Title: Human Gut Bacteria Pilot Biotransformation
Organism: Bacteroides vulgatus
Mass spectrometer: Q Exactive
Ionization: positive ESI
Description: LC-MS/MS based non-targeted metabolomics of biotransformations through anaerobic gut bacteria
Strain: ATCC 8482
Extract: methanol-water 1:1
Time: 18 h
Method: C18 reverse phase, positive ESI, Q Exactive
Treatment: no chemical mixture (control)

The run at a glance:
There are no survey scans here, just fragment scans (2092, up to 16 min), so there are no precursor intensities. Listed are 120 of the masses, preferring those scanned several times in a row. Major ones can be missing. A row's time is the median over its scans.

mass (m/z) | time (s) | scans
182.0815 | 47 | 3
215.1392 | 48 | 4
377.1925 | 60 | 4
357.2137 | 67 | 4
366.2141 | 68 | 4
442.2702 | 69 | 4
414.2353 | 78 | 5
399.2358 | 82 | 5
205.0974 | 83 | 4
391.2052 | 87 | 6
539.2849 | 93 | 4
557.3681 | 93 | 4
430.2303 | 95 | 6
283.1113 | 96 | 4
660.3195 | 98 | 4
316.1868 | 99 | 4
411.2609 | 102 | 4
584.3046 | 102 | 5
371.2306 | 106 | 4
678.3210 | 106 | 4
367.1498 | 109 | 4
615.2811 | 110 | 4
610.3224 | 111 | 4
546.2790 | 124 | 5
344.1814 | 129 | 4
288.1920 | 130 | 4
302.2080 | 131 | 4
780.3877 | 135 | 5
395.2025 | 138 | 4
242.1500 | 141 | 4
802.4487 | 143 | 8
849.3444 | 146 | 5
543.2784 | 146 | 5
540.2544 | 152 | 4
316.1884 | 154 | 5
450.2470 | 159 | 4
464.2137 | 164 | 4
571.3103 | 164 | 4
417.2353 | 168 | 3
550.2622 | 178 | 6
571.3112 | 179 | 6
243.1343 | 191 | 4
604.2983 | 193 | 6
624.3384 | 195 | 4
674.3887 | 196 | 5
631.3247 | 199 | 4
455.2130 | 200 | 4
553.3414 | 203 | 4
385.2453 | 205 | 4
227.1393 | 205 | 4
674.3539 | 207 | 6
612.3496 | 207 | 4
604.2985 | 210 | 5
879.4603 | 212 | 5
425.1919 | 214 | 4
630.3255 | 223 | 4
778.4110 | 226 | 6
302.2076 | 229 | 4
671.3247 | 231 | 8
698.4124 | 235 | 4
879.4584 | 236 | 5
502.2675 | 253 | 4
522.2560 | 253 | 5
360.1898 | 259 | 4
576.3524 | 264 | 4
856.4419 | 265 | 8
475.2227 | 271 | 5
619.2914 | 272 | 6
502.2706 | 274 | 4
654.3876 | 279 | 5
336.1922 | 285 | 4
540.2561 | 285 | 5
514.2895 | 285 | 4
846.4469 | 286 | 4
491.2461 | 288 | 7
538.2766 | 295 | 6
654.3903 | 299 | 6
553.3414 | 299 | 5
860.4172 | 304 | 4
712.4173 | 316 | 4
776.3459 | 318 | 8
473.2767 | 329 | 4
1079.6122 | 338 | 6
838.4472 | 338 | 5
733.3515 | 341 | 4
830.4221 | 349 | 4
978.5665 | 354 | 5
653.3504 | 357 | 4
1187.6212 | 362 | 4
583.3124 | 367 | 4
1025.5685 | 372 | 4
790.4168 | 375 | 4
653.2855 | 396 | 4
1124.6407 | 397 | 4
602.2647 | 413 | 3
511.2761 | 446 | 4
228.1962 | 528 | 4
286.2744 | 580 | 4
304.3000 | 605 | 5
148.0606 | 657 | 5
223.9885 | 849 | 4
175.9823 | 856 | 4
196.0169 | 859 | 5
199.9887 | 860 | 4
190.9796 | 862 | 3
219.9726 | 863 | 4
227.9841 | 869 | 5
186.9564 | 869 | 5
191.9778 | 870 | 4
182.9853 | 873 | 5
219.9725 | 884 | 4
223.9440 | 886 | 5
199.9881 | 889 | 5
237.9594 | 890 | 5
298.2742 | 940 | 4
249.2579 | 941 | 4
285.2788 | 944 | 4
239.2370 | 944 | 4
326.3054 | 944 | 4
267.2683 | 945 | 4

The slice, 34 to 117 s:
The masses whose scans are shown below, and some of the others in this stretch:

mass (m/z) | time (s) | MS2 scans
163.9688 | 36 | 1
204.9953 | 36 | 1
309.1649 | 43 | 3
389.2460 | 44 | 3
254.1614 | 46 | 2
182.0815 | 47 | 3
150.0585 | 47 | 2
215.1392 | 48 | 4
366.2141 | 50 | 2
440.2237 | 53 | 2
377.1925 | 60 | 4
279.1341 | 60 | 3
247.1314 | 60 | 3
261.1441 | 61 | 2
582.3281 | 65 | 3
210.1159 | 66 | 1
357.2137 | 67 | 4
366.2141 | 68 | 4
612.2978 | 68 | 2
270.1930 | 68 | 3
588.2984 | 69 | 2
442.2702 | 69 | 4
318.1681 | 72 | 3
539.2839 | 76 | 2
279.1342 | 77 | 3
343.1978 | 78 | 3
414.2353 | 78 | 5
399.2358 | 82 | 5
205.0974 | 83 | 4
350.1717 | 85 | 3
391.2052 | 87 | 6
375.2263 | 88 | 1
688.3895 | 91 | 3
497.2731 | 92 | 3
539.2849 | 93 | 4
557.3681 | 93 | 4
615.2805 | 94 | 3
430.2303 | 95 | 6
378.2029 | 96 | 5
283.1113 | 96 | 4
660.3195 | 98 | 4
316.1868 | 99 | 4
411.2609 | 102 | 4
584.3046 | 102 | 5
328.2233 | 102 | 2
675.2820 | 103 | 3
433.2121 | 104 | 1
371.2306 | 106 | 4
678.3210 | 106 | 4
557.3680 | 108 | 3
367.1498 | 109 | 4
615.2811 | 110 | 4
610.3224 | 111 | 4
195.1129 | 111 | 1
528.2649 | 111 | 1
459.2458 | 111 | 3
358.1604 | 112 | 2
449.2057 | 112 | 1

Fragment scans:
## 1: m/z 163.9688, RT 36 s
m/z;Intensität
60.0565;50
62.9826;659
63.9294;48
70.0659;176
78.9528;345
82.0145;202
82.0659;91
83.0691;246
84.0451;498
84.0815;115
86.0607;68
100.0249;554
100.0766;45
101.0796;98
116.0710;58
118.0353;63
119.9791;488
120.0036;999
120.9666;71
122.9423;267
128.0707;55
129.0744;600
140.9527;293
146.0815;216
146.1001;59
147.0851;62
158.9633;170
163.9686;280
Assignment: Mass differences fit CO2 to 119.9791.

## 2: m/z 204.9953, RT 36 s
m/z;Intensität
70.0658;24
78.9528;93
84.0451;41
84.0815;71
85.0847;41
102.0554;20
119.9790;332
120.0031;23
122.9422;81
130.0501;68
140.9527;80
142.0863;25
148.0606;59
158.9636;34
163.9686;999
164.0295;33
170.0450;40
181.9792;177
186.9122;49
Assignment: Likely inorganic or metal-containing ion.

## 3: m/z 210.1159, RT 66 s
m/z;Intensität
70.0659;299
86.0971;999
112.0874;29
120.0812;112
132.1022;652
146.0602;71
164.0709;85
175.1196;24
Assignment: Formula candidates: C8H20NO3S+ 0.40. Fragments with one fitting formula: 132.1022 C6H14NO2+, 86.0971 C5H12N+.

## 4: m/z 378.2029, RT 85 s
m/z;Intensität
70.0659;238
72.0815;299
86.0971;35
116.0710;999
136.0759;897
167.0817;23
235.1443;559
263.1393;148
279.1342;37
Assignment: Ion C19H28N3O5+, likely [M+H]+ of C19H27N3O5; structure open. Likely class: Carboxylic acids and derivatives.
Fragment ions: 263.1393: C14H19N2O3+; 235.1443: C13H19N2O2+; 136.0759: C8H10NO+; 116.0710: C5H10NO2+; 72.0815: C4H10N+; 70.0659: C4H8N+
Structure candidates for C19H27N3O5 [M+H]+, most likely first: Val-Tyr-Pro, CC(C)C(N)C(=O)NC(Cc1ccc(O)cc1)C(=O)N1CCCC1C(=O)O 0.27; Tyr-Val-Pro, CC(C)C(NC(=O)C(N)Cc1ccc(O)cc1)C(=O)N1CCCC1C(=O)O 0.20; none of these 0.53

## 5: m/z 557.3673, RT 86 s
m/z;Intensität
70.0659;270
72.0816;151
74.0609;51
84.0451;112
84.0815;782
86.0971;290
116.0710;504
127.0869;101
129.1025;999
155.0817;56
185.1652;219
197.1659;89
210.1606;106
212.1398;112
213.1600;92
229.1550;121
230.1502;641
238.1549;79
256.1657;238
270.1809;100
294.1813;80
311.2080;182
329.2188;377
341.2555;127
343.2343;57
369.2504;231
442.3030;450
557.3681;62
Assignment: Tentatively CCC(C)C(NC(=O)C(NC(=O)C(CCCCN)NC(=O)C(N)C(C)O)C(C)C)C(=O)N1CCCC1C(=O)O or a related isomer (C26H48N6O7, [M+H]+).
Fragment ions: 557.3681: precursor; 442.3030: C21H40N5O5+; 369.2504: C18H33N4O4+; 343.2343: C16H31N4O4+; 341.2555: C17H33N4O3+; 329.2188: C15H29N4O4+; 294.1813: C15H24N3O3+; 256.1657: C12H22N3O3+; 238.1549: C12H20N3O2+; 230.1502: C10H20N3O3+; 229.1550: C11H21N2O3+; 213.1600: C11H21N2O2+; 212.1398: C10H18N3O2+; 210.1606: C11H20N3O+; 197.1659: C11H21N2O+; 185.1652: C10H21N2O+; 155.0817: C7H11N2O2+; 129.1025: C6H13N2O+; 127.0869: C6H11N2O+; 116.0710: C5H10NO2+; 86.0971: C5H12N+; 84.0815: C5H10N+; 84.0451: C4H6NO+; 74.0609: C3H8NO+; 72.0816: C4H10N+; 70.0659: C4H8N+
Structure candidates for C26H48N6O7 [M+H]+, most likely first: CCC(C)C(NC(=O)C(NC(=O)C(CCCCN)NC(=O)C(N)C(C)O)C(C)C)C(=O)N1CCCC1C(=O)O 0.14; none of these 0.86

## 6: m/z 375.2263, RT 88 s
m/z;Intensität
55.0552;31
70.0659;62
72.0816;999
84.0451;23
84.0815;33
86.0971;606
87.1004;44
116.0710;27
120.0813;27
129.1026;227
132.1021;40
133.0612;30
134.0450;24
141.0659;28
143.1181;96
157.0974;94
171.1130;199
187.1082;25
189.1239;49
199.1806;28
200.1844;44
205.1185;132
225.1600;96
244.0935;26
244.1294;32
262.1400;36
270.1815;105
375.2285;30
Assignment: Fragments with one fitting formula: 171.1130 C8H15N2O2+, 157.0974 C7H13N2O2+, 143.1181 C7H15N2O+, 129.1026 C6H13N2O+, 86.0971 C5H12N+.

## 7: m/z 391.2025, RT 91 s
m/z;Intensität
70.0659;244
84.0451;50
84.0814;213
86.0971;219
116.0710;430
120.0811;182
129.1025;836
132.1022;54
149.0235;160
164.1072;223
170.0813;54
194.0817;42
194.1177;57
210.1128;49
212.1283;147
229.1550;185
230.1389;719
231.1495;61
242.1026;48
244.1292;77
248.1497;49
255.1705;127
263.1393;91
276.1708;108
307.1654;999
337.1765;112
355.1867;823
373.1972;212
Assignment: Fragments with one fitting formula: 170.0813 C8H12NO3+, 164.1072 C10H14NO+, 132.1022 C6H14NO2+, 129.1025 C6H13N2O+, 120.0811 C8H10N+, 116.0710 C5H10NO2+, 86.0971 C5H12N+, 84.0814 C5H10N+.

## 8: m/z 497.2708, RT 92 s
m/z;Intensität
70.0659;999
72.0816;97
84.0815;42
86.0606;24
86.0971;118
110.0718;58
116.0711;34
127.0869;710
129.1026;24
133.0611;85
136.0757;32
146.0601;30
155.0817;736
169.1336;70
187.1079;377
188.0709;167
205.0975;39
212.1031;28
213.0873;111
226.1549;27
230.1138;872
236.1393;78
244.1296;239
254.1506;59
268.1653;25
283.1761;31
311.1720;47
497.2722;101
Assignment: Tentatively CCC(C)C(NC(=O)C1CCCN1C(=O)CN)C(=O)N1CCCC1C(=O)NC(CC(N)=O)C(=O)O or a related isomer (C22H36N6O7, [M+H]+). Likely class: Polypeptides.
Fragment ions: 497.2722: precursor; 311.1720: C14H23N4O4+; 254.1506: C12H20N3O3+; 244.1296: C10H18N3O4+; 236.1393: C12H18N3O2+; 230.1138: C9H16N3O4+; 213.0873: C9H13N2O4+; 188.0709: C11H10NO2+; 187.1079: C8H15N2O3+; 169.1336: C9H17N2O+; 155.0817: C7H11N2O2+; 133.0611: C4H9N2O3+; 127.0869: C6H11N2O+; 110.0718: C5H8N3+; 86.0971: C5H12N+; 84.0815: C5H10N+; 72.0816: C4H10N+; 70.0659: C4H8N+
Structure candidates for C22H36N6O7 [M+H]+, most likely first: CCC(C)C(NC(=O)C1CCCN1C(=O)CN)C(=O)N1CCCC1C(=O)NC(CC(N)=O)C(=O)O 0.20; CC(C)CC(NC(=O)C1CCCN1C(=O)CN)C(=O)N1CCCC1C(=O)NC(CC(N)=O)C(=O)O (in silico) 0.06; none of these 0.74

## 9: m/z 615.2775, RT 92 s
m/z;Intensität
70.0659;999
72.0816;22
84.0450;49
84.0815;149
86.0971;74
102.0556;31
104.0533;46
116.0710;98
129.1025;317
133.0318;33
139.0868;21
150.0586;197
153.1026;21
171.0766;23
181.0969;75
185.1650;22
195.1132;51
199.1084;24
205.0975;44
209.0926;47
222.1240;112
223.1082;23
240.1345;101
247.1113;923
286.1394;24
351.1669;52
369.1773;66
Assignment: Fragments with one fitting formula: 129.1025 C6H13N2O+, 116.0710 C5H10NO2+, 86.0971 C5H12N+, 84.0815 C5H10N+.

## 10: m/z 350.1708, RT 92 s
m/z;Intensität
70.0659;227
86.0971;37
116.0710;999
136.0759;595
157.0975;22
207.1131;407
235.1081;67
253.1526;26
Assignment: [M+H]+ of C17H23N3O5; probably Ala-Tyr-Pro, CC(N)C(=O)NC(Cc1ccc(O)cc1)C(=O)N1CCCC1C(=O)O or a near isomer. Likely class: Carboxylic acids and derivatives.
Fragment ions: 235.1081: C12H15N2O3+; 207.1131: C11H15N2O2+; 136.0759: C8H10NO+; 116.0710: C5H10NO2+; 70.0659: C4H8N+

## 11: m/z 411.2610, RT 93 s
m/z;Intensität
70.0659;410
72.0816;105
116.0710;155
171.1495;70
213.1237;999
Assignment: [M+H]+ of C20H34N4O5; probably CC(C)C(N)C(=O)NC(C(=O)N1CCCC1C(=O)N1CCCC1C(=O)O)C(C)C or a near isomer.
Fragment ions: 213.1237: C10H17N2O3+; 171.1495: C9H19N2O+; 116.0710: C5H10NO2+; 72.0816: C4H10N+; 70.0659: C4H8N+

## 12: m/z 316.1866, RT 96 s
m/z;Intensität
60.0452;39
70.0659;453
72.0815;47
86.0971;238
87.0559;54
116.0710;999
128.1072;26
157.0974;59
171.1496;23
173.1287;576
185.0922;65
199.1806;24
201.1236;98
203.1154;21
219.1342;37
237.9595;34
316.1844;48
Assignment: Ion C14H26N3O5+, likely [M+H]+ of C14H25N3O5; structure open.
Fragment ions: 316.1844: precursor; 201.1236: C9H17N2O3+; 185.0922: C8H13N2O3+; 173.1287: C8H17N2O2+; 157.0974: C7H13N2O2+; 116.0710: C5H10NO2+; 87.0559: C3H7N2O+; 86.0971: C5H12N+; 72.0815: C4H10N+; 70.0659: C4H8N+
Structure candidates for C14H25N3O5 [M+H]+, most likely first: Ser-Ile-Pro, CCC(C)C(NC(=O)C(N)CO)C(=O)N1CCCC1C(=O)O 0.22; Ser-Leu-Pro, CC(C)CC(NC(=O)C(N)CO)C(=O)N1CCCC1C(=O)O 0.17; none of these 0.61

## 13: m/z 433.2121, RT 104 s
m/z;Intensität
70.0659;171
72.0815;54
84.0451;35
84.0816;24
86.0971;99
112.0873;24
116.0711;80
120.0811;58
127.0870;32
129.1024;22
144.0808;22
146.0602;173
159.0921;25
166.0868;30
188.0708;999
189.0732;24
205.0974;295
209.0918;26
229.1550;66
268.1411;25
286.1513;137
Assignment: Formula candidates: C18H33N4O6S+ 0.17. Fragments with one fitting formula: 120.0811 C8H10N+, 116.0711 C5H10NO2+, 86.0971 C5H12N+.

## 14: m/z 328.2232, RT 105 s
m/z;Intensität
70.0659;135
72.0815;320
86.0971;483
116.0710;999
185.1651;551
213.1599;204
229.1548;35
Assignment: Ion C16H30N3O4+, likely [M+H]+ of C16H29N3O4; structure open. Likely class: Carboxylic acids and derivatives.
Fragment ions: 213.1599: C11H21N2O2+; 185.1651: C10H21N2O+; 116.0710: C5H10NO2+; 86.0971: C5H12N+; 72.0815: C4H10N+; 70.0659: C4H8N+
Structure candidates for C16H29N3O4 [M+H]+, most likely first: Ile-Val-Pro, CCC(C)C(N)C(=O)NC(C(=O)N1CCCC1C(=O)O)C(C)C 0.10; Val-Ile-Pro, CCC(C)C(NC(=O)C(N)C(C)C)C(=O)N1CCCC1C(=O)O 0.08; Leu-Val-Pro, CC(C)CC(N)C(=O)NC(C(=O)N1CCCC1C(=O)O)C(C)C 0.06; Val-Leu-Pro, CC(C)CC(NC(=O)C(N)C(C)C)C(=O)N1CCCC1C(=O)O 0.04; none of these 0.72

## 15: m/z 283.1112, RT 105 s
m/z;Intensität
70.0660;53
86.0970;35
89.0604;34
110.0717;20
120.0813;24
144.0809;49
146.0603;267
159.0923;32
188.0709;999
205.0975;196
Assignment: Formula candidates: C13H19N2O3S+ 0.67. Top candidate: [M+H]+ of C13H18N2O3S. Under C13H19N2O3S+: assigned ions: 205.0975 C11H13N2O2+, 188.0709 C11H10NO2+, 146.0603 C9H8NO+, 144.0809 C10H10N+, 70.0660 C4H8N+.

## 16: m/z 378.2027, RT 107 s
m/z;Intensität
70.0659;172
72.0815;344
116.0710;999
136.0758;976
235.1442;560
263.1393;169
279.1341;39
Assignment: Ion C19H28N3O5+, likely [M+H]+ of C19H27N3O5; structure open. Likely class: Carboxylic acids and derivatives.
Fragment ions: 263.1393: C14H19N2O3+; 235.1442: C13H19N2O2+; 136.0758: C8H10NO+; 116.0710: C5H10NO2+; 72.0815: C4H10N+; 70.0659: C4H8N+
Structure candidates for C19H27N3O5 [M+H]+, most likely first: Val-Tyr-Pro, CC(C)C(N)C(=O)NC(Cc1ccc(O)cc1)C(=O)N1CCCC1C(=O)O 0.27; Tyr-Val-Pro, CC(C)C(NC(=O)C(N)Cc1ccc(O)cc1)C(=O)N1CCCC1C(=O)O 0.20; none of these 0.53

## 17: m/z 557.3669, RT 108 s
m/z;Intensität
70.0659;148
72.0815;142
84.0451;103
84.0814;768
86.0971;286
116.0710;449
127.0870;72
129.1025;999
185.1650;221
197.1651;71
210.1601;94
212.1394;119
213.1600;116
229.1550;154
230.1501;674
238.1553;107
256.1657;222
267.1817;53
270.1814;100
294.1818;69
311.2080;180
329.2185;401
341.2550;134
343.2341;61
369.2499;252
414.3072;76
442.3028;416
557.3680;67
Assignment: Tentatively CCC(C)C(NC(=O)C(NC(=O)C(CCCCN)NC(=O)C(N)C(C)O)C(C)C)C(=O)N1CCCC1C(=O)O or a related isomer (C26H48N6O7, [M+H]+).
Fragment ions: 557.3680: precursor; 442.3028: C21H40N5O5+; 414.3072: C20H40N5O4+; 369.2499: C18H33N4O4+; 343.2341: C16H31N4O4+; 341.2550: C17H33N4O3+; 329.2185: C15H29N4O4+; 294.1818: C15H24N3O3+; 270.1814: C13H24N3O3+; 256.1657: C12H22N3O3+; 238.1553: C12H20N3O2+; 230.1501: C10H20N3O3+; 229.1550: C11H21N2O3+; 213.1600: C11H21N2O2+; 212.1394: C10H18N3O2+; 210.1601: C11H20N3O+; 197.1651: C11H21N2O+; 185.1650: C10H21N2O+; 129.1025: C6H13N2O+; 127.0870: C6H11N2O+; 116.0710: C5H10NO2+; 86.0971: C5H12N+; 84.0814: C5H10N+; 84.0451: C4H6NO+; 72.0815: C4H10N+; 70.0659: C4H8N+
Structure candidates for C26H48N6O7 [M+H]+, most likely first: CCC(C)C(NC(=O)C(NC(=O)C(CCCCN)NC(=O)C(N)C(C)O)C(C)C)C(=O)N1CCCC1C(=O)O 0.14; none of these 0.86

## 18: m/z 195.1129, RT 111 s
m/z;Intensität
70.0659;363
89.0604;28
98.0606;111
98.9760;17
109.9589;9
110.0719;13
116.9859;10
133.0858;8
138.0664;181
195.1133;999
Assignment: Tentatively O=C1C2CCCN2C(=O)C2CCCN12 or a related isomer (C10H14N2O2, [M+H]+). Likely class: Carboxylic acids and derivatives.
Fragment ions: 195.1133: precursor; 98.0606: C5H8NO+ loss of C5H7NO; 70.0659: C4H8N+

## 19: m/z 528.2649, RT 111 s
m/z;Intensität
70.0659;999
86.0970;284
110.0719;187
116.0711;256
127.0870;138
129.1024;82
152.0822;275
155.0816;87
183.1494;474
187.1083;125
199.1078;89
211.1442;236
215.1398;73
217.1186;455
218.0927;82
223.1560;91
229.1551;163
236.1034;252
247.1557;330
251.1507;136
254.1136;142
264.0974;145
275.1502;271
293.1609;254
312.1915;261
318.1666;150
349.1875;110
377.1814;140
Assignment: Fragments with one fitting formula: 155.0816 C7H11N2O2+, 152.0822 C7H10N3O+, 129.1024 C6H13N2O+, 127.0870 C6H11N2O+, 116.0711 C5H10NO2+, 110.0719 C5H8N3+, 86.0970 C5H12N+.

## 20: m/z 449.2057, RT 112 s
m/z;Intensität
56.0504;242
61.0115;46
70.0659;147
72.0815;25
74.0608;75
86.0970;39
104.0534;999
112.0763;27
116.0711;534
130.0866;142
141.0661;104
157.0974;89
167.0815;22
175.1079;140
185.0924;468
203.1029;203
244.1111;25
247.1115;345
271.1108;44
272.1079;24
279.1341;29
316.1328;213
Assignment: Tentatively CSCCC(NC(=O)C(NC(=O)C(N)C(C)O)C(C)O)C(=O)N1CCCC1C(=O)O or a related isomer (C18H32N4O7S, [M+H]+). Likely class: Carboxylic acids and derivatives.
Fragment ions: 316.1328: C13H22N3O4S+; 271.1108: C12H19N2O3S+; 247.1115: C10H19N2O3S+; 203.1029: C8H15N2O4+; 185.0924: C8H13N2O3+; 175.1079: C7H15N2O3+; 157.0974: C7H13N2O2+; 141.0661: C6H9N2O2+; 130.0866: C6H12NO2+; 116.0711: C5H10NO2+; 104.0534: C4H10NS+; 74.0608: C3H8NO+; 70.0659: C4H8N+; 61.0115: C2H5S+; 56.0504: C3H6N+

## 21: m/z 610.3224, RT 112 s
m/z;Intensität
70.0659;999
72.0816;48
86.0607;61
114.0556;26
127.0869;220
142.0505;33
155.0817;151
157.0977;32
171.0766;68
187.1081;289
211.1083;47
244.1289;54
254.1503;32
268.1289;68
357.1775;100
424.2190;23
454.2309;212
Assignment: Best ion formula, uncertain: C27H44N7O9+. Likely class: Polypeptides.
Fragment ions: 454.2309: C20H32N5O7+; 357.1775: C15H25N4O6+; 268.1289: C12H18N3O4+; 244.1289: C10H18N3O4+; 211.1083: C10H15N2O3+; 187.1081: C8H15N2O3+; 171.0766: C7H11N2O3+; 155.0817: C7H11N2O2+; 127.0869: C6H11N2O+; 86.0607: C4H8NO+; 72.0816: C4H10N+; 70.0659: C4H8N+

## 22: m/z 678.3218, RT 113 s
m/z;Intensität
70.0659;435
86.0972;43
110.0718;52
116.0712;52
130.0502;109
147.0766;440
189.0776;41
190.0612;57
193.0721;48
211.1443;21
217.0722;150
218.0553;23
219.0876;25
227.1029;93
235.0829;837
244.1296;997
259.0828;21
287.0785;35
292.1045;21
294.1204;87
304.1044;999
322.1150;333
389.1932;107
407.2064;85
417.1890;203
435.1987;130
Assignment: Best ion formula, uncertain: C29H44N9O10+. Likely class: Polypeptides.
Fragment ions: 407.2064: C22H31O7+; 294.1204: C12H16N5O4+; 244.1296: C10H18N3O4+; 235.0829: C10H11N4O3+; 227.1029: C10H15N2O4+; 217.0722: C10H9N4O2+; 190.0612: C9H8N3O2+; 189.0776: C9H9N4O+; 147.0766: C5H11N2O3+; 130.0502: C5H8NO3+; 116.0712: C5H10NO2+; 110.0718: C5H8N3+; 86.0972: C5H12N+; 70.0659: C4H8N+

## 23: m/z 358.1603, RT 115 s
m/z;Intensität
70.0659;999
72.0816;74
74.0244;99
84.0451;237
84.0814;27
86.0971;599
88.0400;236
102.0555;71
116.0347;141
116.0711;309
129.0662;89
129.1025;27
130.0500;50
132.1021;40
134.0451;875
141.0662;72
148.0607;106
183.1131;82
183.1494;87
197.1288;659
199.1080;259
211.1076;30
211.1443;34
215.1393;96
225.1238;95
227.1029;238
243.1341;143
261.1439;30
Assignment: Ion C15H24N3O7+, likely [M+H]+ of C15H23N3O7; structure open.
Fragment ions: 243.1341: C11H19N2O4+; 227.1029: C10H15N2O4+; 225.1238: C11H17N2O3+; 215.1393: C10H19N2O3+; 199.1080: C9H15N2O3+; 197.1288: C10H17N2O2+; 183.1494: C10H19N2O+; 183.1131: C9H15N2O2+; 148.0607: C5H10NO4+; 141.0662: C6H9N2O2+; 134.0451: C4H8NO4+; 132.1021: C6H14NO2+; 130.0500: C5H8NO3+; 129.0662: C5H9N2O2+; 116.0711: C5H10NO2+; 116.0347: C4H6NO3+; 102.0555: C4H8NO2+; 88.0400: C3H6NO2+; 86.0971: C5H12N+; 84.0451: C4H6NO+; 74.0244: C2H4NO2+; 72.0816: C4H10N+; 70.0659: C4H8N+

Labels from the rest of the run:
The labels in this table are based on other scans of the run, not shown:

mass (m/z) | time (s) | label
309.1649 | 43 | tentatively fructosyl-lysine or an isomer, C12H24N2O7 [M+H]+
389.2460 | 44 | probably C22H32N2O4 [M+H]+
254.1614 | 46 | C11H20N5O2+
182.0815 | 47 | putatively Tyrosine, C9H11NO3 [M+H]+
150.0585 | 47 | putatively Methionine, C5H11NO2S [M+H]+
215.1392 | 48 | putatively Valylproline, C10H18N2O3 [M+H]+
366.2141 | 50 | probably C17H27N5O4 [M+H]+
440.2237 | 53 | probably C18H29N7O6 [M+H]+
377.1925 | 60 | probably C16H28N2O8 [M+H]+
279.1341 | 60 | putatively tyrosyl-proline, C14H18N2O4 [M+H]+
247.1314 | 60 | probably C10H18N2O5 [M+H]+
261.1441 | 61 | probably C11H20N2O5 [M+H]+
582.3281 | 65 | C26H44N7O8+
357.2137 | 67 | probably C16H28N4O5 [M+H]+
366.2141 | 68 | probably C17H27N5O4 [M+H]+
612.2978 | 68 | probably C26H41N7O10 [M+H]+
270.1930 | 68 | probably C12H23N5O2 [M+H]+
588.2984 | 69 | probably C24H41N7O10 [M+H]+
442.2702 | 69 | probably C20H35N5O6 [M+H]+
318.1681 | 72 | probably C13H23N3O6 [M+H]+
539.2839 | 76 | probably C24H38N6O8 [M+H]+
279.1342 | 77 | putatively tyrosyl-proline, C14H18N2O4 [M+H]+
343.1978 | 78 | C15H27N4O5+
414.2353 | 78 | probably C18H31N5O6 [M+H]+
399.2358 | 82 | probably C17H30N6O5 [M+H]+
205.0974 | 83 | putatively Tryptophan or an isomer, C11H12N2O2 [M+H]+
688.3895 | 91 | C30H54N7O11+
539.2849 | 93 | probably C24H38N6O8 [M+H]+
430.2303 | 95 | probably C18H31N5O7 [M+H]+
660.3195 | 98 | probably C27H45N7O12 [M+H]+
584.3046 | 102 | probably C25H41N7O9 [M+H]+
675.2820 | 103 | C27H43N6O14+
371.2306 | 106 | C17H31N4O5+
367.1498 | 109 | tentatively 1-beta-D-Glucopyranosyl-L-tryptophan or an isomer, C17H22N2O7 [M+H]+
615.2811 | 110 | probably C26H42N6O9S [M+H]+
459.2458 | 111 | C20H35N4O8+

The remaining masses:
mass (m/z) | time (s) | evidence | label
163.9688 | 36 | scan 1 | unknown
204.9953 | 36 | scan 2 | probably an inorganic or metal-containing ion
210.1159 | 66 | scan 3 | unknown
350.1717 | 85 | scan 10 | likely Ala-Tyr-Pro or an isomer, C17H23N3O5 [M+H]+
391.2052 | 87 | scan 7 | unknown
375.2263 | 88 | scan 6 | unknown
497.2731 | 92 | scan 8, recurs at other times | tentatively CCC(C)C(NC(=O)C1CCCN1C(=O)CN)C(=O)N1CCCC1C(=O)NC(CC(N)=O)C(=O)O or an isomer, C22H36N6O7 [M+H]+ (perhaps background, or a peak's tail)
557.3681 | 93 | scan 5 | tentatively CCC(C)C(NC(=O)C(NC(=O)C(CCCCN)NC(=O)C(N)C(C)O)C(C)C)C(=O)N1CCCC1C(=O)O or an isomer, C26H48N6O7 [M+H]+
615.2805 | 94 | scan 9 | unknown
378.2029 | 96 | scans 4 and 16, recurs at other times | probably C19H27N3O5 [M+H]+ (perhaps background, or a peak's tail)
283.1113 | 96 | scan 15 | unknown
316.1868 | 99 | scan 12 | probably C14H25N3O5 [M+H]+
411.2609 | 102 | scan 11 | likely CC(C)C(N)C(=O)NC(C(=O)N1CCCC1C(=O)N1CCCC1C(=O)O)C(C)C or an isomer, C20H34N4O5 [M+H]+
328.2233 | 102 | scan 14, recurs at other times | probably C16H29N3O4 [M+H]+ (perhaps background, or a peak's tail)
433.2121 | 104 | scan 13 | unknown
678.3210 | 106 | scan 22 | tentatively C29H44N9O10+
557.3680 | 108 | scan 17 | tentatively CCC(C)C(NC(=O)C(NC(=O)C(CCCCN)NC(=O)C(N)C(C)O)C(C)C)C(=O)N1CCCC1C(=O)O or an isomer, C26H48N6O7 [M+H]+
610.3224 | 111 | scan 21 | tentatively C27H44N7O9+
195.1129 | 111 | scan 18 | tentatively O=C1C2CCCN2C(=O)C2CCCN12 or an isomer, C10H14N2O2 [M+H]+
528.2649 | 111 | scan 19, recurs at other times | unknown (perhaps background, or a peak's tail)
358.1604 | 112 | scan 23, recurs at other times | probably C15H23N3O7 [M+H]+ (perhaps background, or a peak's tail)
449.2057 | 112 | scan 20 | tentatively CSCCC(NC(=O)C(NC(=O)C(N)C(C)O)C(C)O)C(=O)N1CCCC1C(=O)O or an isomer, C18H32N4O7S [M+H]+